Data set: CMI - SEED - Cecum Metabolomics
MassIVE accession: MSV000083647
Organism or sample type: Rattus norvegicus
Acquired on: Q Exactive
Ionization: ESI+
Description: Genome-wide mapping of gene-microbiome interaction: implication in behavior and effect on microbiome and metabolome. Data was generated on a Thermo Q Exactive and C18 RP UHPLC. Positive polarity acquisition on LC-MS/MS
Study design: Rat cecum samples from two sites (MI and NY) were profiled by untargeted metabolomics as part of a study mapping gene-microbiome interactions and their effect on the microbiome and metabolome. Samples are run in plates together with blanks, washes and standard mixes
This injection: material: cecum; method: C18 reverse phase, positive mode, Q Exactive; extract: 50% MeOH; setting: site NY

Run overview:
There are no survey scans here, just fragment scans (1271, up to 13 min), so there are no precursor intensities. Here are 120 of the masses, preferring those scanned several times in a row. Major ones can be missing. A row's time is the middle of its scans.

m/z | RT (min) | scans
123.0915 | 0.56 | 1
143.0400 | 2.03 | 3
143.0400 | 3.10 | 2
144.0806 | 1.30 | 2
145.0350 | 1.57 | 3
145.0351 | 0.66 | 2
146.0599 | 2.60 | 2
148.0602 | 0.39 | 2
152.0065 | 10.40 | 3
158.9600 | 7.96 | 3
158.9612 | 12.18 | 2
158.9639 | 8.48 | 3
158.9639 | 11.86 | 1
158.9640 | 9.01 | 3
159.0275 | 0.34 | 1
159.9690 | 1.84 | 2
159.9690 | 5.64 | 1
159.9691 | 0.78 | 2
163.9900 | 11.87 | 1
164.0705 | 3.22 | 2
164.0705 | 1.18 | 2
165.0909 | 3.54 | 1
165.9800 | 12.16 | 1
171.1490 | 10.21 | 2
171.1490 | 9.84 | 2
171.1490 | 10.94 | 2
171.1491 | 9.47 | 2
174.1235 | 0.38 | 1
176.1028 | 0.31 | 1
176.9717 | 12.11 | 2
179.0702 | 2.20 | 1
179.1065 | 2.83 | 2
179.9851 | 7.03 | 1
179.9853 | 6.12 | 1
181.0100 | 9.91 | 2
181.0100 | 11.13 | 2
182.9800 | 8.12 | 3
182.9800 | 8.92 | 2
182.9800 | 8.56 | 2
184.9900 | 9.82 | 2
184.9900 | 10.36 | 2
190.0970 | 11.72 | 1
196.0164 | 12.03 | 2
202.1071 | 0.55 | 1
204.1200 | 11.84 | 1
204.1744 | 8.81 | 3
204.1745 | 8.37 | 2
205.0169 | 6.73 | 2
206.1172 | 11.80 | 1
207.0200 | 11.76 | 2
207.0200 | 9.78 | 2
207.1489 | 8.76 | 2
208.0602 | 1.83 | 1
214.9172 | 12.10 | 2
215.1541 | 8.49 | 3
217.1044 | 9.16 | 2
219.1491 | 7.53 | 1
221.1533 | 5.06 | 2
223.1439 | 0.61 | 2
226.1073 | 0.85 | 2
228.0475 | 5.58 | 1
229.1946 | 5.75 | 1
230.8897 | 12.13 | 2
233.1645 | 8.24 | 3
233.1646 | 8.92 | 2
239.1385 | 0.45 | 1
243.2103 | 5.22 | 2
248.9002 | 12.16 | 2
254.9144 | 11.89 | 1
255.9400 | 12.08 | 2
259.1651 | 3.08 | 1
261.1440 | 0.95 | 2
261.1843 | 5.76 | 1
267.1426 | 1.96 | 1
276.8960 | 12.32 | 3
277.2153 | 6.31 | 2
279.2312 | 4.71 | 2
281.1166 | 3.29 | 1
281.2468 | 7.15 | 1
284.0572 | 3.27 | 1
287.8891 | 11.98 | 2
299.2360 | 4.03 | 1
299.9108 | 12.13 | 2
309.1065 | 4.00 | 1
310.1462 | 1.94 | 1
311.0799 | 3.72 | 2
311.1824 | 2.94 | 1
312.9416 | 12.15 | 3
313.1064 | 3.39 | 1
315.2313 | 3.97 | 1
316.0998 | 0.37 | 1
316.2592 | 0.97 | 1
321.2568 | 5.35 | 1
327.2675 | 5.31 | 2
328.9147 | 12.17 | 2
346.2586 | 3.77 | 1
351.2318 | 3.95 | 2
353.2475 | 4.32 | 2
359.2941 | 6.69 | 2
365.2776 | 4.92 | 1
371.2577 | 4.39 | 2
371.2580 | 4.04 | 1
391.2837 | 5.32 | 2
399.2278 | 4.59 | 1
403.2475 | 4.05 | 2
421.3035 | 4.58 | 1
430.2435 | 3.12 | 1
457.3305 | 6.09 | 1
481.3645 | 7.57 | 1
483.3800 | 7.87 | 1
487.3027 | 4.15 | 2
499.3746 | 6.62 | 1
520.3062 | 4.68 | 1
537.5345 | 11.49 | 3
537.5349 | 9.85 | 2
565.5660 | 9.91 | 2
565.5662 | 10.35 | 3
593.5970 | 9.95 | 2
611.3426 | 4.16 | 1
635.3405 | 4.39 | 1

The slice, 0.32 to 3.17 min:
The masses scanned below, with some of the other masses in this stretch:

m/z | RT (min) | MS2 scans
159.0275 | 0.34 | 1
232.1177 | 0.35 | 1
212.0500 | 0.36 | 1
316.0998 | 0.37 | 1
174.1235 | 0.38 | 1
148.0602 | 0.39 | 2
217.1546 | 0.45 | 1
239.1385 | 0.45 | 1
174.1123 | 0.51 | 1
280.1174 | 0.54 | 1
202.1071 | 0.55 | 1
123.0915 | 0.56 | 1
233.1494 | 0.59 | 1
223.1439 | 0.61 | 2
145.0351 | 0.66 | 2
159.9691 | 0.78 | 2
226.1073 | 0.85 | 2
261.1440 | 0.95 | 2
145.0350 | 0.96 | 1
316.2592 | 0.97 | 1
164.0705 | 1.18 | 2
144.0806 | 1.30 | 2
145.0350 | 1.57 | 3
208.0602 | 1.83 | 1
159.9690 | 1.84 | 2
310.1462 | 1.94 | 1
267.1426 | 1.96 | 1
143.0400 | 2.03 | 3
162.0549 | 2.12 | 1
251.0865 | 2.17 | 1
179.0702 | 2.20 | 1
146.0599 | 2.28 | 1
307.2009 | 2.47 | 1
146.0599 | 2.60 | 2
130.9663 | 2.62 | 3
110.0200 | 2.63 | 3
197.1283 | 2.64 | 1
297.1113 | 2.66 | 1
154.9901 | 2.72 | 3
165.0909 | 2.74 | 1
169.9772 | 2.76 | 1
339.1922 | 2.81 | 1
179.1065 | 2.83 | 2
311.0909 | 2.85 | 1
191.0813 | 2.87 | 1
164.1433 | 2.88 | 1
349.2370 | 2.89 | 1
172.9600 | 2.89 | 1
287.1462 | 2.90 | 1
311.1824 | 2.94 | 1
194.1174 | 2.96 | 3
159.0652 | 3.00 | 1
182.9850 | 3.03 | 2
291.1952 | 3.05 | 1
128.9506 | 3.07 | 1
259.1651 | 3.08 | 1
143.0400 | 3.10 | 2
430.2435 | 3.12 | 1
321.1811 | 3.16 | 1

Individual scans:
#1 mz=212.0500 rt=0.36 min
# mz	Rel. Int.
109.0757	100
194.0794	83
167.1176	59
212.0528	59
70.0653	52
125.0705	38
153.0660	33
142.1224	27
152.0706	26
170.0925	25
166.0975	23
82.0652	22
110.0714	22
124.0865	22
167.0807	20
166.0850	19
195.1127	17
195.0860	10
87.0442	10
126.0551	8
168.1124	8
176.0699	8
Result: Fragments with one fitting formula: 153.0660 C7H9N2O2+, 152.0706 C8H10NO2+, 125.0705 C6H9N2O+, 109.0757 C6H9N2+, 70.0653 C4H8N+. Often a marker: 70.0653 (proline immonium); isomers are possible.

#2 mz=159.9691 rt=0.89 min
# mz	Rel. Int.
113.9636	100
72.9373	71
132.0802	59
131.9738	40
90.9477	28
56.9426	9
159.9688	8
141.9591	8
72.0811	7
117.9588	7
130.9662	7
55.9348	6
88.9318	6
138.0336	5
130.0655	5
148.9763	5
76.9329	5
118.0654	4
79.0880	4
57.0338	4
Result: Likely inorganic or metal-containing ion.

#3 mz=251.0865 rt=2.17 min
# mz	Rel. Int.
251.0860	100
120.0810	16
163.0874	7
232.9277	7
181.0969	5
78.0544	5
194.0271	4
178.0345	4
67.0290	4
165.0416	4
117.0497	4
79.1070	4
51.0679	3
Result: Fragments with one fitting formula: 120.0810 C8H10N+, 78.0544 C2H8NO2+, 67.0290 C3H3N2+. Often a marker: 120.0810 (phenylalanine immonium); isomers are possible.

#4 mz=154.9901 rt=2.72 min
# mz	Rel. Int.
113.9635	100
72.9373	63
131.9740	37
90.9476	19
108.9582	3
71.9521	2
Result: Likely inorganic or metal-containing ion.

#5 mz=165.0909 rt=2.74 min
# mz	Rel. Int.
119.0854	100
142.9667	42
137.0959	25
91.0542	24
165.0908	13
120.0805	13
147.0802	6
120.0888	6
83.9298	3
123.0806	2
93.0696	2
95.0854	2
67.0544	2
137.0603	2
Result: Precursor loses CO to 137.0959, CH2O2 to 119.0854. Fragments with one fitting formula: 137.0959 C9H13O+, 120.0805 C8H10N+, 119.0854 C9H11+, 91.0542 C7H7+. Often a marker: 91.0542 (benzyl or tropylium); isomers are possible.

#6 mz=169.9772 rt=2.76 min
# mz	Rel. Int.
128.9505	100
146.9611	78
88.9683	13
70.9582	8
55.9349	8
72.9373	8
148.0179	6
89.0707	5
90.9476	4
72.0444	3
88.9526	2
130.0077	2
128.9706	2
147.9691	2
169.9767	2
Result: Likely inorganic or metal-containing ion.

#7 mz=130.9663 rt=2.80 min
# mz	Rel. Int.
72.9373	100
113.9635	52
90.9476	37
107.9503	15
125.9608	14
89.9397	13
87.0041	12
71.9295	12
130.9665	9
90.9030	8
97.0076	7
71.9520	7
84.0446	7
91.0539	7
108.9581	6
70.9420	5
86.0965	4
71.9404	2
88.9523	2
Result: Likely inorganic or metal-containing ion.

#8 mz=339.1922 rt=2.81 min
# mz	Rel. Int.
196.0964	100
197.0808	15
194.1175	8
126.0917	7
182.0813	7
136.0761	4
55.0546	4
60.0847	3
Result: Fragments with one fitting formula: 126.0917 C7H12NO+. Ranked ion formulas (unconfirmed): C17H27N2O5+, score 0.13.

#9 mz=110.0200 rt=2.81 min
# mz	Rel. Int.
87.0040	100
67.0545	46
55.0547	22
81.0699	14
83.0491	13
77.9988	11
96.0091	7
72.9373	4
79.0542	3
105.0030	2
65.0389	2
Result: Likely inorganic or metal-containing ion. This scan alone may not settle the call.

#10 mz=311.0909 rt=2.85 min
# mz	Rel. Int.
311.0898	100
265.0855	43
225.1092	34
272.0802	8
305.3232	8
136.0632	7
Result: Precursor loses CH2O2 to 265.0855. Best ion formula, uncertain: C18H15O5+.

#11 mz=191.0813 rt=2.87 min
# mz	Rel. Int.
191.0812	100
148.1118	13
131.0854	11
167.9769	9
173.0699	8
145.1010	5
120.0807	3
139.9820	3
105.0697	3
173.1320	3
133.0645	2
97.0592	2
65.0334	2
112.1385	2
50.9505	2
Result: Precursor loses H2O to 173.0699. Best ion formula, uncertain: C10H11N2O2+.

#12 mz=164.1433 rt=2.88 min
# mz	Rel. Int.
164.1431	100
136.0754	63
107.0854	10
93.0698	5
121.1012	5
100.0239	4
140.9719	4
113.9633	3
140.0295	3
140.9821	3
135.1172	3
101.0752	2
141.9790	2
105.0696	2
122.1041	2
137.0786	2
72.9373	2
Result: The ion is C11H18N+. This scan alone may not settle the call.

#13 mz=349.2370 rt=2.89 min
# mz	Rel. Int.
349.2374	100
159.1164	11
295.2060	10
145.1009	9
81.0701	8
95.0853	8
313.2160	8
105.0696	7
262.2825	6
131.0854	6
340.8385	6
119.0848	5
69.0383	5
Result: Precursor loses 2 H2O to 313.2160, 3 H2O to 295.2060. Peaks explained: 295.2060 C21H27O+, 159.1164 C12H15+. Tentatively Alfadolone, CC12CC(=O)C3C(CCC4CC(O)CCC43C)C1CCC2C(=O)CO or a related isomer (C21H32O4, [M+H]+). Likely class: Steroids and steroid derivatives.
Candidates, with the chance of each:
  Alfadolone, CC12CC(=O)C3C(CCC4CC(O)CCC43C)C1CCC2C(=O)CO as [M+H]+: 0.49
  CC12CCC(O)CC1CCC1C2C(O)CC2(C)C1CCC2(O)C(=O)CO as [M+H-H2O]+: 0.10
  CC12CCC(O)CC1CCC1C2CCC2(C)C1CC1OC12C(=O)CO as [M+H]+: 0.03
  none of these: 0.38

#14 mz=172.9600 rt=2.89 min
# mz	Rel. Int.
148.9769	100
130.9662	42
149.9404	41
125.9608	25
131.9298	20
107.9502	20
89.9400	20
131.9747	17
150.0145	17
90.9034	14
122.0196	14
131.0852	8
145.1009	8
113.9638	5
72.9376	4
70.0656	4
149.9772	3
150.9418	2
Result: Likely inorganic or metal-containing ion.

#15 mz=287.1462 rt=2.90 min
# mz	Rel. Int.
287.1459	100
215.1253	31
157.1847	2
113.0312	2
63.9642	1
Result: C12H24NaO6+; most likely C12H24O6 as [M+Na]+. No structure assigned.

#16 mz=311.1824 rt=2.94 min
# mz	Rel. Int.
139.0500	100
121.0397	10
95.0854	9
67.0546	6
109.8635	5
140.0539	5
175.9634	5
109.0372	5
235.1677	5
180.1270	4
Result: Fragments with one fitting formula: 95.0854 C7H11+, 67.0546 C5H7+.

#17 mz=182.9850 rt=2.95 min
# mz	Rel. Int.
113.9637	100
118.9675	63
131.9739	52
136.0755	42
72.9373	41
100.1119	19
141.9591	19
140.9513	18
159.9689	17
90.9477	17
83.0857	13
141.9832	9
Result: Likely inorganic or metal-containing ion.

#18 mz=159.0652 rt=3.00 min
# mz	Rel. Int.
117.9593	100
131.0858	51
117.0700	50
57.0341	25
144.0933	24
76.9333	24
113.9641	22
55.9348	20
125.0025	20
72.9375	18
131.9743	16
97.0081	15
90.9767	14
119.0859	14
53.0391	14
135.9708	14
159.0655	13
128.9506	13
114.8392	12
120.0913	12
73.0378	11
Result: Likely inorganic or metal-containing ion. This scan alone may not settle the call.

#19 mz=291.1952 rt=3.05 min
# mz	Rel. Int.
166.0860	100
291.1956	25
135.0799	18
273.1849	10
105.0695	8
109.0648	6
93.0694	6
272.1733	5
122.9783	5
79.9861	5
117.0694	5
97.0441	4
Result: Precursor loses H2O to 273.1849. Best ion formula, uncertain: C18H27O3+. Some main peaks are unassigned, so the spectrum may be mixed.

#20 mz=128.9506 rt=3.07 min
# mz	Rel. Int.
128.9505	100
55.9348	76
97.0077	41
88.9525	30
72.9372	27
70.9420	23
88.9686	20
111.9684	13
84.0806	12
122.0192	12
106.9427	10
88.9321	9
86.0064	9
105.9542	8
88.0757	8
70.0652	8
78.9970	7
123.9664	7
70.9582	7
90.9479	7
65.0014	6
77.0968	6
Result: Likely inorganic or metal-containing ion.

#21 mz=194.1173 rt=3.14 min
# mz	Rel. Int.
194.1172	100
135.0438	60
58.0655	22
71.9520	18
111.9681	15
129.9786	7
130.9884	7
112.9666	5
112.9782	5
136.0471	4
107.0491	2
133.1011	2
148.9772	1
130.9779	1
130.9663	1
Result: Precursor loses C3H9N to 135.0438. Fragments: 135.0438 C8H7O2+, 58.0655 C3H8N+. C11H16NO2+; most likely C11H16NO2 as [M]+. No structure assigned.
Candidates for C11H16NO2 [M]+, with the chance of each:
  (4-carboxyphenyl)methyl-trimethylazanium, C[N+](C)(C)Cc1ccc(C(=O)O)cc1: 0.48
  (3-carboxyphenyl)methyl-trimethylazanium, C[N+](C)(C)Cc1cccc(C(=O)O)c1: 0.03
  none of these: 0.49

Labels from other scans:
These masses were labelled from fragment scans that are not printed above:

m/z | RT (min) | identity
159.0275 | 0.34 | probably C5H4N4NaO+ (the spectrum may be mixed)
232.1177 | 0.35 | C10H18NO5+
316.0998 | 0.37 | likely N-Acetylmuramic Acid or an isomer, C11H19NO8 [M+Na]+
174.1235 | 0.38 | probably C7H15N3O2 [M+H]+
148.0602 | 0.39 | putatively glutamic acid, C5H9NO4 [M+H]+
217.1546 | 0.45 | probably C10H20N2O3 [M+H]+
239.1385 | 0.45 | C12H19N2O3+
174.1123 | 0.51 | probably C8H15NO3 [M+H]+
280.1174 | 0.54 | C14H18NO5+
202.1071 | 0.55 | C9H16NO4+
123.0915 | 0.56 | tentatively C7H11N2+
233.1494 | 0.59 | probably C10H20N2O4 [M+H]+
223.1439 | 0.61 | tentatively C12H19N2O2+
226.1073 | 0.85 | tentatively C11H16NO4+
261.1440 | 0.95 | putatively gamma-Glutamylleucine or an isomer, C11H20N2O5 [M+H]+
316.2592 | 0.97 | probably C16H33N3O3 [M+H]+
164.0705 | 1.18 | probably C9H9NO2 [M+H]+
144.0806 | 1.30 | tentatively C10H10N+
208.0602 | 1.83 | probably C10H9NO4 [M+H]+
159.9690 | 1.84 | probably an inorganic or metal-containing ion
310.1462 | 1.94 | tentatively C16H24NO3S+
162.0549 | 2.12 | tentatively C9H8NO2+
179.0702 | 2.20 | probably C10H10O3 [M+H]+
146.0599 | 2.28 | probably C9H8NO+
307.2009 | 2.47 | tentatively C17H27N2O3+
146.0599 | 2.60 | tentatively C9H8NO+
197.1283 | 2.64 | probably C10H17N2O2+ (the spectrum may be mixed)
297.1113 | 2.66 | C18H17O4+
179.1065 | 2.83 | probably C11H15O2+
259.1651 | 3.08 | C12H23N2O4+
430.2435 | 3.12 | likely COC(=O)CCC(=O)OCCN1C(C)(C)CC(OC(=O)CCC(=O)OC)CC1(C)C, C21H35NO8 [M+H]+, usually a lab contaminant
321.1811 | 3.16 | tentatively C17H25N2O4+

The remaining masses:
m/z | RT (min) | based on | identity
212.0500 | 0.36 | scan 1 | unknown
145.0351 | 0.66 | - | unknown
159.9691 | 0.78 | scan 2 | probably an inorganic or metal-containing ion
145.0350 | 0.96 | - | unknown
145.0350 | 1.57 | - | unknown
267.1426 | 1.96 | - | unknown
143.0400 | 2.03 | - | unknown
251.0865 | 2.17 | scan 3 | unknown
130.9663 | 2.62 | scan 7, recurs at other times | probably an inorganic or metal-containing ion (perhaps background, or a peak's tail)
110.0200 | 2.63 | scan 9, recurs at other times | probably an inorganic or metal-containing ion (perhaps background, or a peak's tail)
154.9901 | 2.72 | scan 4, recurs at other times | probably an inorganic or metal-containing ion (perhaps background, or a peak's tail)
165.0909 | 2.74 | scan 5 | unknown
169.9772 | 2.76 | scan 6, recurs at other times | probably an inorganic or metal-containing ion (perhaps background, or a peak's tail)
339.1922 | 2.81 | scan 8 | unknown
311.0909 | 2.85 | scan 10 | tentatively C18H15O5+
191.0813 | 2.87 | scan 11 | tentatively C10H11N2O2+
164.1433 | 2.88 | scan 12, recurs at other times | probably C11H18N+ (perhaps background, or a peak's tail)
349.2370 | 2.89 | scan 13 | tentatively Alfadolone or an isomer, C21H32O4 [M+H]+
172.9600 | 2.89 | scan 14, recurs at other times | probably an inorganic or metal-containing ion (perhaps background, or a peak's tail)
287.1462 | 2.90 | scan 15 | probably C12H24O6 [M+Na]+
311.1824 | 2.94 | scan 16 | unknown
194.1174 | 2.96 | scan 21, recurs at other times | probably C11H16NO2 [M]+ (perhaps background, or a peak's tail)
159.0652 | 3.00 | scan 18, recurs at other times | probably an inorganic or metal-containing ion (perhaps background, or a peak's tail)
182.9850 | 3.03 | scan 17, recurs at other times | probably an inorganic or metal-containing ion (perhaps background, or a peak's tail)
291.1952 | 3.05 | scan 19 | tentatively C18H27O3+ (the spectrum may be mixed)
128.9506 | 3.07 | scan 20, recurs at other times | probably an inorganic or metal-containing ion (perhaps background, or a peak's tail)
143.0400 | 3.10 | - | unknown